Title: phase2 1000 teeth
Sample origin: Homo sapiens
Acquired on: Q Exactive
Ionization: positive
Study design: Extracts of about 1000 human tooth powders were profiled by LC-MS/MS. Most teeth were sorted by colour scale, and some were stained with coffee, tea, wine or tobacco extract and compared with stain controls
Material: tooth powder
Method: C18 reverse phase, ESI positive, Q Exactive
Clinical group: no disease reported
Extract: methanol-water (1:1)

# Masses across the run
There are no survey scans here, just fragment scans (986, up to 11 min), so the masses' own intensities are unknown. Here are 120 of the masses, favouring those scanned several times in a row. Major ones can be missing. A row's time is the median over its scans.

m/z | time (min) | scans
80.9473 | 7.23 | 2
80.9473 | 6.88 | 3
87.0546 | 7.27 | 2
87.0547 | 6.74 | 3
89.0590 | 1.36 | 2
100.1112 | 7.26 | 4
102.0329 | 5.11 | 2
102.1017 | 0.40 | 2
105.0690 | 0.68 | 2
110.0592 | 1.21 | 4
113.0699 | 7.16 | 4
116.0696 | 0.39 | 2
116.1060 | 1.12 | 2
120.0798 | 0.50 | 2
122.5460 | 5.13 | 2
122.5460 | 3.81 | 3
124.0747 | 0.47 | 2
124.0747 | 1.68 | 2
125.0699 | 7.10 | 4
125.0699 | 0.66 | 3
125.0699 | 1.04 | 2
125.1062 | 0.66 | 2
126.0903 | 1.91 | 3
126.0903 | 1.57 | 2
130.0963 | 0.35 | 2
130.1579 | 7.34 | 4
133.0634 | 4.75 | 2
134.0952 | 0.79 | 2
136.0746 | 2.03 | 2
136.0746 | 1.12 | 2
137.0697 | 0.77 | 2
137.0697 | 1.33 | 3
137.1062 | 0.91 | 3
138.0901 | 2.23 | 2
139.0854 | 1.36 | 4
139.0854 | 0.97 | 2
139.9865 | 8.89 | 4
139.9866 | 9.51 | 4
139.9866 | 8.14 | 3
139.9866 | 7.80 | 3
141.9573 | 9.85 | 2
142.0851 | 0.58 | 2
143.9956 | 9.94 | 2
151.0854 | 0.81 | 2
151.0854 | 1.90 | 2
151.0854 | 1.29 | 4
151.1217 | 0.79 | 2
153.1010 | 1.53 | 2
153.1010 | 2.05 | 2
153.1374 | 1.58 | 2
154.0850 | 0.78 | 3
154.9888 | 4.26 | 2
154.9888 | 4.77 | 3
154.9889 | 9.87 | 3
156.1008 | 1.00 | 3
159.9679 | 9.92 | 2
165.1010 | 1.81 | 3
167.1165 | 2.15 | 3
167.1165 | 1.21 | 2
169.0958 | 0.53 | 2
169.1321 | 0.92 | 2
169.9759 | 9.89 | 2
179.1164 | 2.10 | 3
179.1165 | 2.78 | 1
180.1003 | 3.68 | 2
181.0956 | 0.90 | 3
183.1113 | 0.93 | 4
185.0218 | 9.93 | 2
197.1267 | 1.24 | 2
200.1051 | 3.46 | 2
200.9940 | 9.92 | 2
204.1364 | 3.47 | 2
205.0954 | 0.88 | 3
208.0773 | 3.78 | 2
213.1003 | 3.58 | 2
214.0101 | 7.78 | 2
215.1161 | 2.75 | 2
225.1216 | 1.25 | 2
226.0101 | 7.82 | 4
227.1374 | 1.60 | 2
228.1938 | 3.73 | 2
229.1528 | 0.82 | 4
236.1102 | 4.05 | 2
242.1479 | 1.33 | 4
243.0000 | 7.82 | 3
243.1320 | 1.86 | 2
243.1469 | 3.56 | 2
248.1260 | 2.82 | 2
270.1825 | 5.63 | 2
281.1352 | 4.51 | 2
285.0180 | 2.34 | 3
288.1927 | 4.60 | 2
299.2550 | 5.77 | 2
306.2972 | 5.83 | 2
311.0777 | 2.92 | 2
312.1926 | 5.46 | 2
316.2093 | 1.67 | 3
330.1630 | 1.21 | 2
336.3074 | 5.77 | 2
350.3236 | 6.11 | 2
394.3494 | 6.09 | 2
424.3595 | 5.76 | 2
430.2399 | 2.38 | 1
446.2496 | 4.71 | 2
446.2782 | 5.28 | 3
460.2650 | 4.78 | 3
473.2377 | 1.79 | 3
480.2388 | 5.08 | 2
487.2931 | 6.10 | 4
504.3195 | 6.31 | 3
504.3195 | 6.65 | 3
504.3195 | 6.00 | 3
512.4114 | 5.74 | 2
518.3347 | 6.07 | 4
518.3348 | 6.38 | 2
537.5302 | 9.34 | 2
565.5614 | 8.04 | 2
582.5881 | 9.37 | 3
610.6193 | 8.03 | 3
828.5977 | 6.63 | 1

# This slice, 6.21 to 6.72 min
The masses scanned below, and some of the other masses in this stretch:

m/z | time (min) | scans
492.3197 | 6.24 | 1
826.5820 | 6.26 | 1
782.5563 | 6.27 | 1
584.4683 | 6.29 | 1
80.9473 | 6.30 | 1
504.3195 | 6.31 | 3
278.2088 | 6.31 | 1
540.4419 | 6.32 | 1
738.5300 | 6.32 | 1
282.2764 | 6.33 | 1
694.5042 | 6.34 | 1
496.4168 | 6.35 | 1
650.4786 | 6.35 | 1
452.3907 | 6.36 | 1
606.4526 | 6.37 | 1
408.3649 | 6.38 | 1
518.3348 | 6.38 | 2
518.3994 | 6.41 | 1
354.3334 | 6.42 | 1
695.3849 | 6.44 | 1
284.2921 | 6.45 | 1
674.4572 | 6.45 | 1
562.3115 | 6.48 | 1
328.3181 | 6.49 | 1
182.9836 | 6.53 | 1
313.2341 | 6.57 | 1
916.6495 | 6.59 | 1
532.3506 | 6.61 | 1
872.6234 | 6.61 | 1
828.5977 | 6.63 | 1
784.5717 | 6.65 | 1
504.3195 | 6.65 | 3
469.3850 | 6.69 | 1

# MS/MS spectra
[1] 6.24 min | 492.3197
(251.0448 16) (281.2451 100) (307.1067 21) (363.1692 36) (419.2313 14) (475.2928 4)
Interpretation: Likely formula C28H43O4P ([M+NH4]+, ion C28H47NO4P+).

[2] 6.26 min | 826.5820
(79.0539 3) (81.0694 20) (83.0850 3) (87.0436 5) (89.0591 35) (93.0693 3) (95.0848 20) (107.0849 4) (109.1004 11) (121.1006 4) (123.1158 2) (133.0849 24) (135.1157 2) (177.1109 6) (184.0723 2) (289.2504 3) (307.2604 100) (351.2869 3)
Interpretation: Likely formula C42H80O14 ([M+NH4]+, ion C42H84NO14+). Estimated probability 0.79.
Chance of each structure for C42H80O14 [M+NH4]+:
- CCCCCC=CCC=CCCCCCCCC(=O)OCCOCCOCCOCCOCCOCCOCCOCCOCCOCCOCCOCCO (in silico) 18%
- none of these 82%
Peaks:
- 81.0694 = C6H9+
- 87.0436 = C4H7O2+
- 89.0591 = C4H9O2+
- 95.0848 = C7H11+
- 109.1004 = C8H13+
- 121.1006 = C9H13+
- 133.0849 = C6H13O3+
- 177.1109 = C8H17O4+
- 307.2604 = C20H35O2+

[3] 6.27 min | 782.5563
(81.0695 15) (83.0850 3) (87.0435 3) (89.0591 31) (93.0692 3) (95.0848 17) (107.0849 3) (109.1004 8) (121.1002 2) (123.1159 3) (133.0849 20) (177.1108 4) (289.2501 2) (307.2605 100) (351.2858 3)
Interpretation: Likely formula C40H76O13 ([M+NH4]+, ion C40H80NO13+). Estimated probability 0.80.
Chance of each structure for C40H76O13 [M+NH4]+:
- CCCCCC=CCC=CCCCCCCCC(=O)OCCOCCOCCOCCOCCOCCOCCOCCOCCOCCOCCO (in silico) 20%
- none of these 80%
Peaks:
- 81.0695 = C6H9+
- 89.0591 = C4H9O2+
- 95.0848 = C7H11+
- 109.1004 = C8H13+
- 133.0849 = C6H13O3+
- 307.2605 = C20H35O2+

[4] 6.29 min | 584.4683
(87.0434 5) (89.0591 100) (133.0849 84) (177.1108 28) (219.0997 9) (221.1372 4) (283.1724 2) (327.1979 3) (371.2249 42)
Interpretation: Tentatively CCCCCCCCCCCCCCOCCOCCOCCOCCOCCOCCOCCOCCO or a related isomer (C30H62O9, [M+NH4]+). Estimated probability 0.60. Class: Organooxygen compounds.
Peaks:
- 87.0434 = C4H7O2+
- 89.0591 = C4H9O2+
- 133.0849 = C6H13O3+
- 177.1108 = C8H17O4+
- 219.0997 = C13H15O3+
- 221.1372 = C10H21O5+
- 371.2249 = C16H35O9+

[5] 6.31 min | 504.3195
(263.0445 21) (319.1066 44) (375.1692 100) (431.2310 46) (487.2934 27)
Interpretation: Tentatively CC(C)(C)c1cc2c(c(C(C)(C)C)c1)OP(=O)(O)Oc1c(cc(C(C)(C)C)cc1C(C)(C)C)C2 (C29H43O4P, [M+NH4]+). Estimated probability 0.63.
Chance of each structure for C29H43O4P [M+NH4]+:
- CC(C)(C)c1cc2c(c(C(C)(C)C)c1)OP(=O)(O)Oc1c(cc(C(C)(C)C)cc1C(C)(C)C)C2 63%
- none of these 37%
Peaks:
- 263.0445 = C13H12O4P+
- 319.1066 = C17H20O4P+
- 375.1692 = C21H28O4P+
- 431.2310 = C25H36O4P+ loss of C4H11N
- 487.2934 = C29H44O4P+ loss of NH3

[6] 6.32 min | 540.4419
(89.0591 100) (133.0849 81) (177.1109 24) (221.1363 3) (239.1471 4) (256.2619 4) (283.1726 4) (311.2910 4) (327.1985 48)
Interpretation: Tentatively CCCCCCCCCCCCCCOCCOCCOCCOCCOCCOCCOCCO or a related isomer (C28H58O8, [M+NH4]+). Estimated probability 0.61.
Peaks:
- 239.1471 = C10H23O6+
- 256.2619 = C16H34NO+
- 283.1726 = C12H27O7+
- 327.1985 = C14H31O8+

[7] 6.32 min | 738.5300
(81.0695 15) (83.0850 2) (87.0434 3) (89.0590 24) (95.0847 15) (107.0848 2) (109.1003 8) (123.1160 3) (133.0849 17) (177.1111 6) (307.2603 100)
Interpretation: Likely CCCCCC=CCC=CCCCCCCCC(=O)OCCOCCOCCOCCOCCOCCOCCOCCOCCOCCO or a close isomer (C38H72O12, [M+NH4]+). Estimated probability 0.71. Class: Fatty Acyls.
Peaks:
- 81.0695 = C6H9+
- 89.0590 = C4H9O2+
- 95.0847 = C7H11+
- 109.1003 = C8H13+
- 133.0849 = C6H13O3+
- 177.1111 = C8H17O4+
- 307.2603 = C20H35O2+

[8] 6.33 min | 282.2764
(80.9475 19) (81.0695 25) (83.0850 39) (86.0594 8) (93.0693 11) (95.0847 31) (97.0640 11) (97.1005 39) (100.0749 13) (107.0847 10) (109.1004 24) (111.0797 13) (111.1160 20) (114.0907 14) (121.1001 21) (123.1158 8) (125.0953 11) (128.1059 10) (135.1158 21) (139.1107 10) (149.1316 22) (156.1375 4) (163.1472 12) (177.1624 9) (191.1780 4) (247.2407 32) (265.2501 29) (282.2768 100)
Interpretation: A weak lead: FA 18:1 amide, C18H35NO, [M+H]+. Estimated probability 0.52.
Peaks:
- 81.0695 = C6H9+
- 83.0850 = C6H11+
- 86.0594 = C4H8NO+
- 93.0693 = C7H9+
- 95.0847 = C7H11+
- 97.0640 = C6H9O+
- 97.1005 = C7H13+
- 100.0749 = C5H10NO+
- 107.0847 = C8H11+
- 109.1004 = C8H13+
- 111.0797 = C7H11O+
- 111.1160 = C8H15+
- 114.0907 = C6H12NO+
- 121.1001 = C9H13+
- 123.1158 = C9H15+
- 125.0953 = C8H13O+
- 128.1059 = C7H14NO+
- 135.1158 = C10H15+
- 139.1107 = C9H15O+
- 149.1316 = C11H17+
- 156.1375 = C9H18NO+
- 247.2407 = C18H31+ loss of H2O + NH3
- 265.2501 = C18H33O+ loss of NH3
- 282.2768 = C18H36NO+ (precursor)

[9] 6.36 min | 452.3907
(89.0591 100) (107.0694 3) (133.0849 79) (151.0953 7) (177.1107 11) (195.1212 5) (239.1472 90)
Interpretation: Likely CCCCCCCCCCCCCCOCCOCCOCCOCCOCCO or a close isomer (C24H50O6, [M+NH4]+). Estimated probability 0.75.
Peaks:
- 151.0953 = C6H15O4+
- 195.1212 = C8H19O5+
- 239.1472 = C10H23O6+

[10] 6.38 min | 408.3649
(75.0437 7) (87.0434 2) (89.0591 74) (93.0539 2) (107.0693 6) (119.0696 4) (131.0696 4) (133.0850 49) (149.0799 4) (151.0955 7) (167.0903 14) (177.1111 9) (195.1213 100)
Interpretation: Tentatively 2-[2-[2-(2-tetradecoxyethoxy)ethoxy]ethoxy]ethanol, CCCCCCCCCCCCCCOCCOCCOCCOCCO or a related isomer (C22H46O5, [M+NH4]+). A better scan would help confirm this. Estimated probability 0.59.
Peaks:
- 75.0437 = C3H7O2+
- 107.0693 = C4H11O3+
- 151.0955 = C6H15O4+
- 167.0903 = C6H15O5+
- 195.1213 = C8H19O5+

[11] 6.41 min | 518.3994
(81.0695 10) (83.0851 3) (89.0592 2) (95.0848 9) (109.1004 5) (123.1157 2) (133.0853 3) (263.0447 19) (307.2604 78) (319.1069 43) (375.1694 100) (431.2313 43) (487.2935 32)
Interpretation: Best ion formula, uncertain: C26H57NNaO7+. This ion alone may not settle the call. Some main peaks are unassigned, so the spectrum may be mixed.

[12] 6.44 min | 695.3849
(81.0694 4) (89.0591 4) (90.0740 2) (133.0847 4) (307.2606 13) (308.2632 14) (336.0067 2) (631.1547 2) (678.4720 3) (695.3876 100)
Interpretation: Best ion formula, uncertain: C39H55N2O9+. This ion alone may not settle the call. Estimated probability 0.56.
Peaks:
- 81.0694 = C6H9+
- 307.2606 = C20H35O2+
- 695.3876 = C39H55N2O9+ (precursor)

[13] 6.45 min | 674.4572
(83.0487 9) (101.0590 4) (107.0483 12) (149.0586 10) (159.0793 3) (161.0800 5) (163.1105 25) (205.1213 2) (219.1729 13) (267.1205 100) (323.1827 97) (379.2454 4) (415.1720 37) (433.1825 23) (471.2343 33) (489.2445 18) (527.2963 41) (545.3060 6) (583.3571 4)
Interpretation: Likely CC(C)(C)c1cc(CCC(=O)OCC(CO)(CO)COC(=O)CCc2cc(C(C)(C)C)c(O)c(C(C)(C)C)c2)cc(C(C)(C)C)c1O (C39H60O8, [M+NH4]+). Estimated probability 0.77.
Chance of each structure for C39H60O8 [M+NH4]+:
- CC(C)(C)c1cc(CCC(=O)OCC(CO)(CO)COC(=O)CCc2cc(C(C)(C)C)c(O)c(C(C)(C)C)c2)cc(C(C)(C)C)c1O 77%
- none of these 23%
Peaks:
- 83.0487 = C5H7O+
- 107.0483 = C7H7O+ hydroxybenzyl
- 149.0586 = C9H9O2+
- 161.0800 = C7H13O4+
- 163.1105 = C11H15O+
- 219.1729 = C15H23O+ (*Cc1cc(C(C)(C)C)c(O)c(C(C)(C)C)c1)
- 267.1205 = C14H19O5+
- 323.1827 = C18H27O5+
- 379.2454 = C22H35O5+
- 433.1825 = C23H29O8+
- 489.2445 = C27H37O8+
- 545.3060 = C31H45O8+

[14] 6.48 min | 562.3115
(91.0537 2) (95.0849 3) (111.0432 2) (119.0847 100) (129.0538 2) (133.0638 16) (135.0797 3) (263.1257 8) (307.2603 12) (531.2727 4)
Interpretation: Candidate ion formulas, none certain: C34H44NO6+, score 0.77. Assuming C34H44NO6+: assigned product ions: 307.2603 C20H35O2+, 263.1257 C15H19O4+, 133.0638 C9H9O+, 119.0847 C9H11+. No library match.

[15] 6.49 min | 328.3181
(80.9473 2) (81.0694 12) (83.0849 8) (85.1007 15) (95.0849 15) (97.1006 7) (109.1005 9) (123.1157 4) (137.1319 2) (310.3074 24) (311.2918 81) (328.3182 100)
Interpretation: Likely NAE 18:0, CCCCCCCCCCCCCCCCCC(=O)NCCO or a close isomer (C20H41NO2, [M+H]+). Estimated probability 0.82. Class: Organonitrogen compounds.
Peaks:
- 81.0694 = C6H9+
- 83.0849 = C6H11+
- 85.1007 = C6H13+
- 95.0849 = C7H11+
- 97.1006 = C7H13+
- 109.1005 = C8H13+
- 123.1157 = C9H15+
- 310.3074 = C20H40NO+ loss of H2O
- 311.2918 = C20H39O2+ loss of NH3
- 328.3182 = C20H42NO2+ (precursor)

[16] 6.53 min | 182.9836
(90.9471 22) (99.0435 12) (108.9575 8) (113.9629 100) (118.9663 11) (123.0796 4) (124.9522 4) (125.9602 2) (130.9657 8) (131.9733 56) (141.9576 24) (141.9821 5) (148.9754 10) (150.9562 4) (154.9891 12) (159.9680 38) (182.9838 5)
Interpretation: Reads as inorganic or metal-containing ion. Estimated probability 0.80.

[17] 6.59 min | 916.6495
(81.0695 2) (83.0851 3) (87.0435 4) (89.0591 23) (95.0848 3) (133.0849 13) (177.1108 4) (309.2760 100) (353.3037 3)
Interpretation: Likely CCCCCCCCC=CCCCCCCCC(=O)OCCOCCOCCOCCOCCOCCOCCOCCOCCOCCOCCOCCOCCOCCO or a close isomer (C46H90O16, [M+NH4]+). Estimated probability 0.75.
Peaks:
- 89.0591 = C4H9O2+
- 133.0849 = C6H13O3+
- 309.2760 = C20H37O2+

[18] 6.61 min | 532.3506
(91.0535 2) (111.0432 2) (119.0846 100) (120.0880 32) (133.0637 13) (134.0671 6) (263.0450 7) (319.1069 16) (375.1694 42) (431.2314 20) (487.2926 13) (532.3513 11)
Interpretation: Losses from the precursor: C2H7N to 487.2926. Fragments with one fitting formula: 119.0846 C9H11+. No confident formula. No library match.

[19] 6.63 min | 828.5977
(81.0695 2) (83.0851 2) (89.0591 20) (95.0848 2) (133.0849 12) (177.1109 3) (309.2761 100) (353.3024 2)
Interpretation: Tentatively CCCCCCCCC=CCCCCCCCC(=O)OCCOCCOCCOCCOCCOCCOCCOCCOCCOCCOCCOCCO or a related isomer (C42H82O14, [M+NH4]+). Estimated probability 0.68.
Peaks:
- 89.0591 = C4H9O2+
- 133.0849 = C6H13O3+
- 309.2761 = C20H37O2+

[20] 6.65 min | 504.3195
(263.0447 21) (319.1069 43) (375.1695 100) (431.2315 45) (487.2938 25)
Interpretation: Tentatively CC(C)(C)c1cc2c(c(C(C)(C)C)c1)OP(=O)(O)Oc1c(cc(C(C)(C)C)cc1C(C)(C)C)C2 (C29H43O4P, [M+NH4]+). Estimated probability 0.63.
Chance of each structure for C29H43O4P [M+NH4]+:
- CC(C)(C)c1cc2c(c(C(C)(C)C)c1)OP(=O)(O)Oc1c(cc(C(C)(C)C)cc1C(C)(C)C)C2 63%
- none of these 37%
Peaks:
- 263.0447 = C13H12O4P+
- 319.1069 = C17H20O4P+
- 375.1695 = C21H28O4P+
- 431.2315 = C25H36O4P+ loss of C4H11N
- 487.2938 = C29H44O4P+ loss of NH3

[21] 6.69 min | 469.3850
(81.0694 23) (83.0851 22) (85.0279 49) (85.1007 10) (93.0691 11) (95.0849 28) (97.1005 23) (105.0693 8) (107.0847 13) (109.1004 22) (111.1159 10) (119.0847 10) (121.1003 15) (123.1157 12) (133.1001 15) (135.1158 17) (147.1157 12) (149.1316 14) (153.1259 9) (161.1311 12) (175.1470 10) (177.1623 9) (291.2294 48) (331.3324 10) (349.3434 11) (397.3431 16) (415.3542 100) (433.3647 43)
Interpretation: Best ion formula, uncertain: C28H53O5+. Estimated probability 0.71.
Peaks:
- 81.0694 = C6H9+
- 83.0851 = C6H11+
- 85.0279 = C4H5O2+
- 85.1007 = C6H13+
- 93.0691 = C7H9+
- 95.0849 = C7H11+
- 97.1005 = C7H13+
- 105.0693 = C8H9+
- 107.0847 = C8H11+
- 109.1004 = C8H13+
- 111.1159 = C8H15+
- 119.0847 = C9H11+
- 121.1003 = C9H13+
- 123.1157 = C9H15+
- 133.1001 = C10H13+
- 135.1158 = C10H15+
- 147.1157 = C11H15+
- 149.1316 = C11H17+
- 153.1259 = C10H17O+
- 161.1311 = C12H17+
- 175.1470 = C13H19+
- 177.1623 = C13H21+
- 331.3324 = C24H43+
- 349.3434 = C24H45O+
- 397.3431 = C28H45O+
- 415.3542 = C28H47O2+ loss of 3 H2O
- 433.3647 = C28H49O3+ loss of 2 H2O

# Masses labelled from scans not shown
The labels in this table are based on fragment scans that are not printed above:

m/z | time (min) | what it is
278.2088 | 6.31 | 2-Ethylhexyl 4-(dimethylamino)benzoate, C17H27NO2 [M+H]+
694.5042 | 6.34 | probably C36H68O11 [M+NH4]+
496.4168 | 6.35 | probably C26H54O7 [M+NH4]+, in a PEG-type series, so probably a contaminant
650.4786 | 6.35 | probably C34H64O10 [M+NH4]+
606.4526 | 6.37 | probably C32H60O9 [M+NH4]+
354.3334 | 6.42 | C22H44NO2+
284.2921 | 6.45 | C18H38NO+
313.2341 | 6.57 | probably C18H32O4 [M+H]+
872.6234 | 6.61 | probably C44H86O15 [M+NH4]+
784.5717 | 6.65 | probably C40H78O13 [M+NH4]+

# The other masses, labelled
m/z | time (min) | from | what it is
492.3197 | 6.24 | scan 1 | probably C28H43O4P [M+NH4]+
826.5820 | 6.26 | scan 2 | probably C42H80O14 [M+NH4]+
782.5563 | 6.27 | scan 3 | probably C40H76O13 [M+NH4]+
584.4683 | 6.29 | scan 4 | tentatively CCCCCCCCCCCCCCOCCOCCOCCOCCOCCOCCOCCOCCO or an isomer, C30H62O9 [M+NH4]+, usually a lab contaminant
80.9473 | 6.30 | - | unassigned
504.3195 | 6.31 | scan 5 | tentatively CC(C)(C)c1cc2c(c(C(C)(C)C)c1)OP(=O)(O)Oc1c(cc(C(C)(C)C)cc1C(C)(C)C)C2, C29H43O4P [M+NH4]+, usually a lab contaminant
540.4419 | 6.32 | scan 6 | tentatively CCCCCCCCCCCCCCOCCOCCOCCOCCOCCOCCOCCO or an isomer, C28H58O8 [M+NH4]+, usually a lab contaminant
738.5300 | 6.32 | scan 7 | likely CCCCCC=CCC=CCCCCCCCC(=O)OCCOCCOCCOCCOCCOCCOCCOCCOCCOCCO or an isomer, C38H72O12 [M+NH4]+, usually a lab contaminant
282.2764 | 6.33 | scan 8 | tentatively FA 18:1 amide, C18H35NO [M+H]+, usually a lab contaminant
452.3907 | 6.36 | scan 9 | likely CCCCCCCCCCCCCCOCCOCCOCCOCCOCCO or an isomer, C24H50O6 [M+NH4]+, usually a lab contaminant
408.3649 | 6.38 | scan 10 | tentatively 2-[2-[2-(2-tetradecoxyethoxy)ethoxy]ethoxy]ethanol or an isomer, C22H46O5 [M+NH4]+, usually a lab contaminant
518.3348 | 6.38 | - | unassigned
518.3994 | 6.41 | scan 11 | tentatively C26H57NNaO7+ (the spectrum may be mixed)
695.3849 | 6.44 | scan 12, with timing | tentatively C39H55N2O9+, though it may just be [M+K]+ of the molecule that gives 674.4572 (C39H60O8), usually a lab contaminant
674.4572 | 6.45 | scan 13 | likely CC(C)(C)c1cc(CCC(=O)OCC(CO)(CO)COC(=O)CCc2cc(C(C)(C)C)c(O)c(C(C)(C)C)c2)cc(C(C)(C)C)c1O, C39H60O8 [M+NH4]+, usually a lab contaminant
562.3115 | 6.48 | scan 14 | unassigned
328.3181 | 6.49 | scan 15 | likely NAE 18:0 or an isomer, C20H41NO2 [M+H]+
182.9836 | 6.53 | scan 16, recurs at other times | probably an inorganic or metal-containing ion (perhaps background, or a peak's tail)
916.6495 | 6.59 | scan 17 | likely CCCCCCCCC=CCCCCCCCC(=O)OCCOCCOCCOCCOCCOCCOCCOCCOCCOCCOCCOCCOCCOCCO or an isomer, C46H90O16 [M+NH4]+, usually a lab contaminant
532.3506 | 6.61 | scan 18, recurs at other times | unassigned (perhaps background, or a peak's tail)
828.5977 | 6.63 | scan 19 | tentatively CCCCCCCCC=CCCCCCCCC(=O)OCCOCCOCCOCCOCCOCCOCCOCCOCCOCCOCCOCCO or an isomer, C42H82O14 [M+NH4]+, usually a lab contaminant
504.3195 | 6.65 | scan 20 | tentatively CC(C)(C)c1cc2c(c(C(C)(C)C)c1)OP(=O)(O)Oc1c(cc(C(C)(C)C)cc1C(C)(C)C)C2, C29H43O4P [M+NH4]+, usually a lab contaminant
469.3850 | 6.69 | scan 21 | tentatively C28H53O5+